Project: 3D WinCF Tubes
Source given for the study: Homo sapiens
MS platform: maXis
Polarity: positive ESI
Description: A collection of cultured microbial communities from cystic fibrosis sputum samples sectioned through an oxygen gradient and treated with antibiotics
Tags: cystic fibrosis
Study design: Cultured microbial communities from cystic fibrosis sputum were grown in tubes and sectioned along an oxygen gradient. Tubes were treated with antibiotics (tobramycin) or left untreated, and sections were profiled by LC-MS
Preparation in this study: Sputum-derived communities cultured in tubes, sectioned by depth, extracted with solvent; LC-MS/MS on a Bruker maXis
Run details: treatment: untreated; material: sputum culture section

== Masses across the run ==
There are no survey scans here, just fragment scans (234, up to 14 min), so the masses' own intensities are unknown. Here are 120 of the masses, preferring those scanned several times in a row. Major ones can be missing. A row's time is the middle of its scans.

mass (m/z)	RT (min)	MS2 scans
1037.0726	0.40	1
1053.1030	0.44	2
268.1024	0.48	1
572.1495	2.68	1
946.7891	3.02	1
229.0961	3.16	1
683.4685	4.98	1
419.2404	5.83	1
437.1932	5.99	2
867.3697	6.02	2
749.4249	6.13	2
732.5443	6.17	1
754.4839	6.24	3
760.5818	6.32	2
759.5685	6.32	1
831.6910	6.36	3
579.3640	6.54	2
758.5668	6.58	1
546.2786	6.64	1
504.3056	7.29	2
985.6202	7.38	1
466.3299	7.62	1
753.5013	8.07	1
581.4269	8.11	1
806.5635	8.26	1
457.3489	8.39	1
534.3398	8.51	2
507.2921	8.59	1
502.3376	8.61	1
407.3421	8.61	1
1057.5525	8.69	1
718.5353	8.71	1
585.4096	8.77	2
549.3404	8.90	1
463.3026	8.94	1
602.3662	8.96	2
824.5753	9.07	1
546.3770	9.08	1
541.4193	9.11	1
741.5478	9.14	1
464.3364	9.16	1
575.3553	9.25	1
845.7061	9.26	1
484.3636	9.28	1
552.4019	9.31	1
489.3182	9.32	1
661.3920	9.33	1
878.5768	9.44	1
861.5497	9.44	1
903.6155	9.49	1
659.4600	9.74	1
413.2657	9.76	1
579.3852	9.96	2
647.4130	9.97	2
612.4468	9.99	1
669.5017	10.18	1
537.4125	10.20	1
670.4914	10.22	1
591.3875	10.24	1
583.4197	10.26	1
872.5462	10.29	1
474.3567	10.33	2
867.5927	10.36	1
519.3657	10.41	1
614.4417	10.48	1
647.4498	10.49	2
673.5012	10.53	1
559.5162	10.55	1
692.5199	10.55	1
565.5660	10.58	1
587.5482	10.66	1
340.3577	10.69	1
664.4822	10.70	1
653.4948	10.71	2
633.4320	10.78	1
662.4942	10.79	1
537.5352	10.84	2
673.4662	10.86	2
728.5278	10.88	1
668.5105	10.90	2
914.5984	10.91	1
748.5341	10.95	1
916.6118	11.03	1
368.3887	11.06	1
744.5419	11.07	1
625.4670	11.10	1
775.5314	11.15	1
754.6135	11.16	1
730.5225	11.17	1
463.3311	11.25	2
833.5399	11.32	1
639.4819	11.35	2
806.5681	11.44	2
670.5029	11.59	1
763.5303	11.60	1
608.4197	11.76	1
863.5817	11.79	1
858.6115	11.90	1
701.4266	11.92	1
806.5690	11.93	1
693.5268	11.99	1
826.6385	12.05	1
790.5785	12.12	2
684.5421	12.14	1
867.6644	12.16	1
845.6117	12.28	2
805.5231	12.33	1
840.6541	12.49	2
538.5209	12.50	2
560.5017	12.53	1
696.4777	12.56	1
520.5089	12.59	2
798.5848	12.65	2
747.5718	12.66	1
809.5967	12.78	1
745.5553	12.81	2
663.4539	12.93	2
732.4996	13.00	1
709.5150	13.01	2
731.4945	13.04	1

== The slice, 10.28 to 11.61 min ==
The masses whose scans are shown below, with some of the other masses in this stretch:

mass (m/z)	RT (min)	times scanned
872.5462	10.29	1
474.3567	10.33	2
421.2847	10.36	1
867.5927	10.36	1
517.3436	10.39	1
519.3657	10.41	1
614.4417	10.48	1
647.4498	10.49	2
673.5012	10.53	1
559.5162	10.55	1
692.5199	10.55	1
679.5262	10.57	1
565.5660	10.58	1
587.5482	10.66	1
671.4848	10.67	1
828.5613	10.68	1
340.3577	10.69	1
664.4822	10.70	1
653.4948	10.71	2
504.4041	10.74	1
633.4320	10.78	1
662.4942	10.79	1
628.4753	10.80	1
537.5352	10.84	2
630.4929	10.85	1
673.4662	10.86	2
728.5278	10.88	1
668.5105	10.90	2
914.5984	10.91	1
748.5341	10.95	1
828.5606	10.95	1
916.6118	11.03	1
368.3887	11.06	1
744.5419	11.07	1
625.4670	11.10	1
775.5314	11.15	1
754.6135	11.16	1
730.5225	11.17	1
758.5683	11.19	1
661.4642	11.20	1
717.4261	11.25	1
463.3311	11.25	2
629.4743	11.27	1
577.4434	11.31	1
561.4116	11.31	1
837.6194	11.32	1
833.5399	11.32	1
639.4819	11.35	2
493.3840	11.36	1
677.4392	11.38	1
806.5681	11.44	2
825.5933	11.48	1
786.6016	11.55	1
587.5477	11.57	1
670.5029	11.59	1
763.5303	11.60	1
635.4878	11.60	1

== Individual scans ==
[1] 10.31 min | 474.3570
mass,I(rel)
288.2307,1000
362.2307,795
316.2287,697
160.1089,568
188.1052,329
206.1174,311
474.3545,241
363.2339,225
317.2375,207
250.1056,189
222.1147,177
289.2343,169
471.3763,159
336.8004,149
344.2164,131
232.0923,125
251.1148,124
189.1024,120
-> Tentative composition C29H48NO4+. Confidence 0.80.
Peaks: 188.1052 = C12H14NO+ | 206.1174 = C12H16NO2+ | 250.1056 = C13H16NO4+ | 288.2307 = C19H30NO+ | 316.2287 = C20H30NO2+ | 362.2307 = C21H32NO4+ | 474.3545 = precursor

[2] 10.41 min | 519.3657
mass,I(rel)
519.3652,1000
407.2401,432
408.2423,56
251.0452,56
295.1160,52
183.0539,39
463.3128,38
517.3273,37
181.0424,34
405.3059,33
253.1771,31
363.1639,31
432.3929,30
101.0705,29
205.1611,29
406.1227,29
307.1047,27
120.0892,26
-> C29H52NaO6+; most likely C29H52O6 as [M+Na]+. No structure assigned. This scan alone may not settle the call. Confidence 0.76.
Peaks: 295.1160 = C13H20NaO6+ | 407.2401 = C21H36NaO6+ | 519.3652 = precursor

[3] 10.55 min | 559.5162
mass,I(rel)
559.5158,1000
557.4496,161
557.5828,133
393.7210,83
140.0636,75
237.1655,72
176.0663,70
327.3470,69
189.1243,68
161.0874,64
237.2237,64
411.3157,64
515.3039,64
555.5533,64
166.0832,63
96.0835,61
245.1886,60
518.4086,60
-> Tentative composition C34H68N2NaO2+. Another ion of the same compound would help confirm this.

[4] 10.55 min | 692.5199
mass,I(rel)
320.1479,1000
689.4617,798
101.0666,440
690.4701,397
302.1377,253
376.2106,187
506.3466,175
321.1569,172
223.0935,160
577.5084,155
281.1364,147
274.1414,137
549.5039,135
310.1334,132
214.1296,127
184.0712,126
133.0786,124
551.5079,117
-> Tentative composition C37H75NO8P+.

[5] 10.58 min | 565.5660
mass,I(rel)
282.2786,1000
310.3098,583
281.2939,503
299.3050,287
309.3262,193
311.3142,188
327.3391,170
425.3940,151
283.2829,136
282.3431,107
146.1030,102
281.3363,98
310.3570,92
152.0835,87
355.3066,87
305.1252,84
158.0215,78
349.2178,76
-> Tentatively N-[2-(hexadecanoylamino)ethyl]octadecanamide, CCCCCCCCCCCCCCCCCC(=O)NCCNC(=O)CCCCCCCCCCCCCCC or a related isomer (C36H72N2O2, [M+H]+). Confidence 0.68.
Peaks: 281.2939 = C18H37N2+ | 282.2786 = C18H36NO+ | 299.3050 = C18H39N2O+ | 309.3262 = C20H41N2+ | 310.3098 = C20H40NO+

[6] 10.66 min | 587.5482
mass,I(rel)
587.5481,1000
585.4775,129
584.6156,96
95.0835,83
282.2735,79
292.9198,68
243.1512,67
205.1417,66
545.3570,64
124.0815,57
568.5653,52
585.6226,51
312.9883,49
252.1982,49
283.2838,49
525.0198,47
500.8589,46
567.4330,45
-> Tentative composition C36H72N2NaO2+. Another ion of the same compound would help confirm this.

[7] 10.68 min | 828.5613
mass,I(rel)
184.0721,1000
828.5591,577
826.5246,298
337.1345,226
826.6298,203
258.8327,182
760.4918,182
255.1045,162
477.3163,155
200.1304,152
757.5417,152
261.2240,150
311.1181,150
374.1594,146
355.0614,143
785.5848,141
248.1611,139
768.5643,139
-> Tentative composition C48H79NO8P+. This scan alone may not settle the call. Confidence 0.59.
Peaks: 760.4918 = C43H71NO8P+ | 828.5591 = precursor

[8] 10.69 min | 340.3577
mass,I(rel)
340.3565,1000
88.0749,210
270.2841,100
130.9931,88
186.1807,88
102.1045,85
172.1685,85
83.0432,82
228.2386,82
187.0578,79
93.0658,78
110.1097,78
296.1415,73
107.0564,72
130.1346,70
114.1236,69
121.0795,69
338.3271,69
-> Tentative composition C22H46NO+. This scan alone may not settle the call.

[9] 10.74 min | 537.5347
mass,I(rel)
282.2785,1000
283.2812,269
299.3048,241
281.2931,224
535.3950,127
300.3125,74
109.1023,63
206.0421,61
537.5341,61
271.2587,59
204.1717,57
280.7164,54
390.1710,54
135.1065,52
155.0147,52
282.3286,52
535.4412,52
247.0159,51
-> Tentative composition C34H69N2O2+. Confidence 0.61.
Structure candidates for C34H68N2O2 [M+H]+, most likely first: N-[2-(hexadecanoylamino)ethyl]hexadecanamide, CCCCCCCCCCCCCCCC(=O)NCCNC(=O)CCCCCCCCCCCCCCC (21%) | 2-hexyl-N-[2-(2-hexyldecanoylamino)ethyl]decanamide, CCCCCCCCC(CCCCCC)C(=O)NCCNC(=O)C(CCCCCC)CCCCCCCC (3%) | something else (76%)
Peaks: 281.2931 = C18H37N2+ | 282.2785 = C18H36NO+ | 299.3048 = C18H39N2O+ | 537.5341 = precursor

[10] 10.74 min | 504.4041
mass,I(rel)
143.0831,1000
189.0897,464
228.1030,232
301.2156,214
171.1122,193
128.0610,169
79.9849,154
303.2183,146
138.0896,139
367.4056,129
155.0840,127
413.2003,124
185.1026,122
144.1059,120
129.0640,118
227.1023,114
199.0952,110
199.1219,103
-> Tentative composition C31H54NO4+. Much of the strong signal is not assigned to this ion.

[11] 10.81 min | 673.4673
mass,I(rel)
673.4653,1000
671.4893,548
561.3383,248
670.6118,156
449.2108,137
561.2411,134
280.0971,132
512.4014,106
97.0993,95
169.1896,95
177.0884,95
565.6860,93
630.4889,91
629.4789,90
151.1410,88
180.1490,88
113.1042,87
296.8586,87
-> Tentative composition C40H65O8+. This scan alone may not settle the call.

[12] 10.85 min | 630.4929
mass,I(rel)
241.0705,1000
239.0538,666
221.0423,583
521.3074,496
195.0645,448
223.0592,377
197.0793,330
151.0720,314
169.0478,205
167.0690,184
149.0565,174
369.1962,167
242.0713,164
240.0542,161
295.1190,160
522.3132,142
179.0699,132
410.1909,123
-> Tentative composition C35H68NO8+. Confidence 0.57.
Peaks: 167.0690 = C9H11O3+ | 169.0478 = C8H9O4+ | 179.0699 = C10H11O3+ | 195.0645 = C10H11O4+ | 197.0793 = C10H13O4+ | 221.0423 = C11H9O5+ | 223.0592 = C11H11O5+ | 239.0538 = C11H11O6+ | 241.0705 = C11H13O6+

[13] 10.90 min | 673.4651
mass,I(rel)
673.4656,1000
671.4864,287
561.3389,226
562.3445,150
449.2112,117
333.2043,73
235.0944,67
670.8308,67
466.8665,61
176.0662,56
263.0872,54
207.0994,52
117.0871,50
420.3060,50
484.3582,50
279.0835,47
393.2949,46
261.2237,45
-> Tentative composition C40H65O8+. This scan alone may not settle the call.

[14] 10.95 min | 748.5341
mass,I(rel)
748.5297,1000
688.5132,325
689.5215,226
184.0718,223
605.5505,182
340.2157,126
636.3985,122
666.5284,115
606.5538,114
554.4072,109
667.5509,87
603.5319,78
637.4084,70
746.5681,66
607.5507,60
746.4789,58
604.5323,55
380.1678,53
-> Neutral losses: C2H4O2 to 688.5132. Tentative formulas, best first: C41H75NNaO9+, score 0.08. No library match.

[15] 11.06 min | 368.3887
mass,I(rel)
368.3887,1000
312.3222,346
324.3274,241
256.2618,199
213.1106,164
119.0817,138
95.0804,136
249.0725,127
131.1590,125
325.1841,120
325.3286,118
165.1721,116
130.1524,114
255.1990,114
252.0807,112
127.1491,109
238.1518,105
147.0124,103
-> Tentative composition C24H50NO+. Much of the strong signal is not assigned to this ion.

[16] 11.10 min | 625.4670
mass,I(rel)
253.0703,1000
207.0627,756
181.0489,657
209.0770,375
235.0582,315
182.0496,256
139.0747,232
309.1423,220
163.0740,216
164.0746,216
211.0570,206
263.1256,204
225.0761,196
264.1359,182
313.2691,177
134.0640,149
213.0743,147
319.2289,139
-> Tentative composition C36H65O8+. Another ion of the same compound would help confirm this. Confidence 0.65.
Peaks: 139.0747 = C8H11O2+ | 163.0740 = C10H11O2+ | 181.0489 = C9H9O4+ | 207.0627 = C11H11O4+ | 213.0743 = C10H13O5+ | 225.0761 = C11H13O5+ | 235.0582 = C12H11O5+ | 253.0703 = C12H13O6+ | 263.1256 = C15H19O4+

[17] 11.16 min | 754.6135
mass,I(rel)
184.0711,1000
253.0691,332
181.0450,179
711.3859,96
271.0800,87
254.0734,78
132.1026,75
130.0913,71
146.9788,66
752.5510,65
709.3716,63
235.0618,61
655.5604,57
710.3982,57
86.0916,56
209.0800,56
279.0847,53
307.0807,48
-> Tentative composition C44H85NO6P+. This scan alone may not settle the call. Confidence 0.66.
Peaks: 132.1026 = C6H14NO2+

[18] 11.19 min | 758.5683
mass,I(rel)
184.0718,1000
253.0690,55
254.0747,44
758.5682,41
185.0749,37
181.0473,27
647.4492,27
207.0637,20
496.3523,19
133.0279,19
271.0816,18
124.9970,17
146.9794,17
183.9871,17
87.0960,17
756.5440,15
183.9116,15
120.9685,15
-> [M+H]+ of PC 34:2, C42H80NO8P (rule-based lipid annotation). Only the total of carbons and double bonds is known.

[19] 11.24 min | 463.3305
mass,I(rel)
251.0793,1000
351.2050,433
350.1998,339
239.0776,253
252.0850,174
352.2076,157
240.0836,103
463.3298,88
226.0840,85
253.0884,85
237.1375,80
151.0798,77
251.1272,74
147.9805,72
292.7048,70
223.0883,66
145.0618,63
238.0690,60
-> Tentatively 1,4-bis(octylamino)anthracene-9,10-dione, CCCCCCCCNc1ccc(NCCCCCCCC)c2c1C(=O)c1ccccc1C2=O or a related isomer (C30H42N2O2, [M+H]+). This scan alone may not settle the call. Confidence 0.52.
Structure candidates for C30H42N2O2 [M+H]+, most likely first: 1,4-bis(octylamino)anthracene-9,10-dione, CCCCCCCCNc1ccc(NCCCCCCCC)c2c1C(=O)c1ccccc1C2=O (23%) | 1,4-bis(2-ethylhexylamino)anthracene-9,10-dione, CCCCC(CC)CNc1ccc(NCC(CC)CCCC)c2c1C(=O)c1ccccc1C2=O (23%) | something else (54%)
Peaks: 226.0840 = C14H12NO2+ | 237.1375 = C16H17N2+ | 251.0793 = C15H11N2O2+ | 351.2050 = C22H27N2O2+ | 463.3298 = precursor

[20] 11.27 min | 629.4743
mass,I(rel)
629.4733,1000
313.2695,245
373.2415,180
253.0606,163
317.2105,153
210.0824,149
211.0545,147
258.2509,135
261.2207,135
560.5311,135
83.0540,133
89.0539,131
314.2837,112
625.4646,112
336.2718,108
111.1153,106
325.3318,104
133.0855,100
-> Tentative composition C37H66NaO6+. Another ion of the same compound would help confirm this.

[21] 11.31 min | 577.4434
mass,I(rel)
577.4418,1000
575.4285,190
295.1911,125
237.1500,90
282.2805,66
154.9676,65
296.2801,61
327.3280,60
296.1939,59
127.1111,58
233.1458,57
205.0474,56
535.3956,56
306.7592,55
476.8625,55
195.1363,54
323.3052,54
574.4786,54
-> Tentative composition C35H61O6+. This scan alone may not settle the call.

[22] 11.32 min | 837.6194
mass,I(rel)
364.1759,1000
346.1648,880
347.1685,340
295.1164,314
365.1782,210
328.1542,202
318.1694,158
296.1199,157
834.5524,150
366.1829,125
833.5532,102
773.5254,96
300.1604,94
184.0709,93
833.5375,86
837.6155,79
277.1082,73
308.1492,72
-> Formula: undetermined. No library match.

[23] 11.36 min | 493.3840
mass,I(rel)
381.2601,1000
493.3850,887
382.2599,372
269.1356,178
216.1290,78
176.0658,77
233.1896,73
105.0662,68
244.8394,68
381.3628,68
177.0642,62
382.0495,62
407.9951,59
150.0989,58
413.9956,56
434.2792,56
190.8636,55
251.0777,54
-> C28H54NaO5+; most likely C28H54O5 as [M+Na]+. No structure assigned. This scan alone may not settle the call. Confidence 0.76.
Structure candidates for C28H54O5 [M+Na]+, most likely first: 2-ethylhexyl 6-[6-(2-ethylhexoxy)-6-oxohexoxy]hexanoate, CCCCC(CC)COC(=O)CCCCCOCCCCCC(=O)OCC(CC)CCCC (17%) | something else (83%)
Peaks: 233.1896 = C16H25O+ | 381.2601 = C20H38NaO5+ | 493.3850 = precursor

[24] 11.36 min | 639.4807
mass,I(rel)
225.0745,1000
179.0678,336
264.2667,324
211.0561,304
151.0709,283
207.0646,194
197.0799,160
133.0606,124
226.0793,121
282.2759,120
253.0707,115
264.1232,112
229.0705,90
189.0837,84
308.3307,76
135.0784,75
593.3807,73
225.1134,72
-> Tentative composition C37H67O8+. Another ion of the same compound would help confirm this.

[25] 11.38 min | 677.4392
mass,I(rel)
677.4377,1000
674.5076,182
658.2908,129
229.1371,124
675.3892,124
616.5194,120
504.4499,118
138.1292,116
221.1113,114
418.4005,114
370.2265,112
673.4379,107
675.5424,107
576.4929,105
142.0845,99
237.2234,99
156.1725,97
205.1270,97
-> Tentative composition C37H66KO8+. Another ion of the same compound would help confirm this.

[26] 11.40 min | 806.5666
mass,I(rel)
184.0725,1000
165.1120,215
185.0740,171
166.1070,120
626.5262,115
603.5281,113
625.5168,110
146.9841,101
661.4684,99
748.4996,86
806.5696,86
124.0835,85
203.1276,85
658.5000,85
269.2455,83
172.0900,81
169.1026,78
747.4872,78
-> Likely the lipid PC 38:6 (C46H80NO8P, [M+H]+). Confidence 0.75.
Peaks: 146.9841 = C4H4O4P+ | 165.1120 = C7H17O4+ | 166.1070 = C6H16NO4+ | 203.1276 = C10H19O4+ | 269.2455 = C17H33O2+ | 747.4872 = C43H72O8P+ | 806.5696 = precursor

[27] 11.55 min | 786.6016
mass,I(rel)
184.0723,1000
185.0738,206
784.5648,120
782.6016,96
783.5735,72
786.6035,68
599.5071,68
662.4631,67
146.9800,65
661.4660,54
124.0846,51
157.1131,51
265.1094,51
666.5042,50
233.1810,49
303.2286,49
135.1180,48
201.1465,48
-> Composition C44H85NO8P+; not identified further. Confidence 0.98. Class: Glycerophospholipids.
Peaks: 201.1465 = C11H21O3+ | 303.2286 = C20H31O2+ | 666.5042 = C35H73NO8P+ | 786.6035 = precursor

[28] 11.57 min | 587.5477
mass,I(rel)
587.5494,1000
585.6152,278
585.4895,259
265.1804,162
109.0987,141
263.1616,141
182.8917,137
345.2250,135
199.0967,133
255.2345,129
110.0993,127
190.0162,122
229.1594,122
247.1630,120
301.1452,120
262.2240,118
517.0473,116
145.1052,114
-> Composition C36H72N2NaO2+; not identified further. Another ion of the same compound would help confirm this.

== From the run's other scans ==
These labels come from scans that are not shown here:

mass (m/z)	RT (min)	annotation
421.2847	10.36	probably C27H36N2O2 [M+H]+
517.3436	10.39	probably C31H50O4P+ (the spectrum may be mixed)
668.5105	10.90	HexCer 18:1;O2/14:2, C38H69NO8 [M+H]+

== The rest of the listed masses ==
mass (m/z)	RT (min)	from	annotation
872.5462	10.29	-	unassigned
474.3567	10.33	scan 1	tentatively C29H48NO4+
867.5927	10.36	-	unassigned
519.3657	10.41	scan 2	probably C29H52O6 [M+Na]+
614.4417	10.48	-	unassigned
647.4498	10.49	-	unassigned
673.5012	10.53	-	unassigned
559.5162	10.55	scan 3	tentatively C34H68N2NaO2+
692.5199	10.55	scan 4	tentatively C37H75NO8P+
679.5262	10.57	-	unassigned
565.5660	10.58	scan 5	tentatively N-[2-(hexadecanoylamino)ethyl]octadecanamide or an isomer, C36H72N2O2 [M+H]+, usually a lab contaminant
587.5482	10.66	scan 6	tentatively C36H72N2NaO2+
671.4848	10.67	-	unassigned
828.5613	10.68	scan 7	tentatively C48H79NO8P+
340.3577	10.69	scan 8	tentatively C22H46NO+
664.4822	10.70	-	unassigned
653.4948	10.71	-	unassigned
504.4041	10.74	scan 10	tentatively C31H54NO4+ (the spectrum may be mixed)
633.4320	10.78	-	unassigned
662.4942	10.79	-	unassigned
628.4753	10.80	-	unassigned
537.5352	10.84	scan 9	tentatively C34H69N2O2+
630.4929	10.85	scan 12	tentatively C35H68NO8+
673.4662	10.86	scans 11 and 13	tentatively C40H65O8+
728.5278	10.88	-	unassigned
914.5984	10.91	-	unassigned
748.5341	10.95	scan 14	unassigned
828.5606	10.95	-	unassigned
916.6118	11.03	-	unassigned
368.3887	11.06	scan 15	tentatively C24H50NO+ (the spectrum may be mixed)
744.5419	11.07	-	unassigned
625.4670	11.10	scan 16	tentatively C36H65O8+
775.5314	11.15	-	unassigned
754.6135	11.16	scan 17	tentatively C44H85NO6P+
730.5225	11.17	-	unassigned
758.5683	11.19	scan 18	PC 34:2, C42H80NO8P [M+H]+
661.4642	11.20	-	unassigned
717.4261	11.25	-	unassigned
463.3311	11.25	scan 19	tentatively 1,4-bis(octylamino)anthracene-9,10-dione or an isomer, C30H42N2O2 [M+H]+, usually a lab contaminant
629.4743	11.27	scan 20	tentatively C37H66NaO6+
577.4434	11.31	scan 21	tentatively C35H61O6+
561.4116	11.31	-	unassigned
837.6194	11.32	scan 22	unassigned
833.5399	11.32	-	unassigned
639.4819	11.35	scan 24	tentatively C37H67O8+
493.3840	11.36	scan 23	probably C28H54O5 [M+Na]+
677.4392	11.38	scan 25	tentatively C37H66KO8+
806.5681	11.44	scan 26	likely PC 38:6, C46H80NO8P [M+H]+
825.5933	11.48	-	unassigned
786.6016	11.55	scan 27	C44H85NO8P+
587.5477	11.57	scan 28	probably C36H72N2NaO2+
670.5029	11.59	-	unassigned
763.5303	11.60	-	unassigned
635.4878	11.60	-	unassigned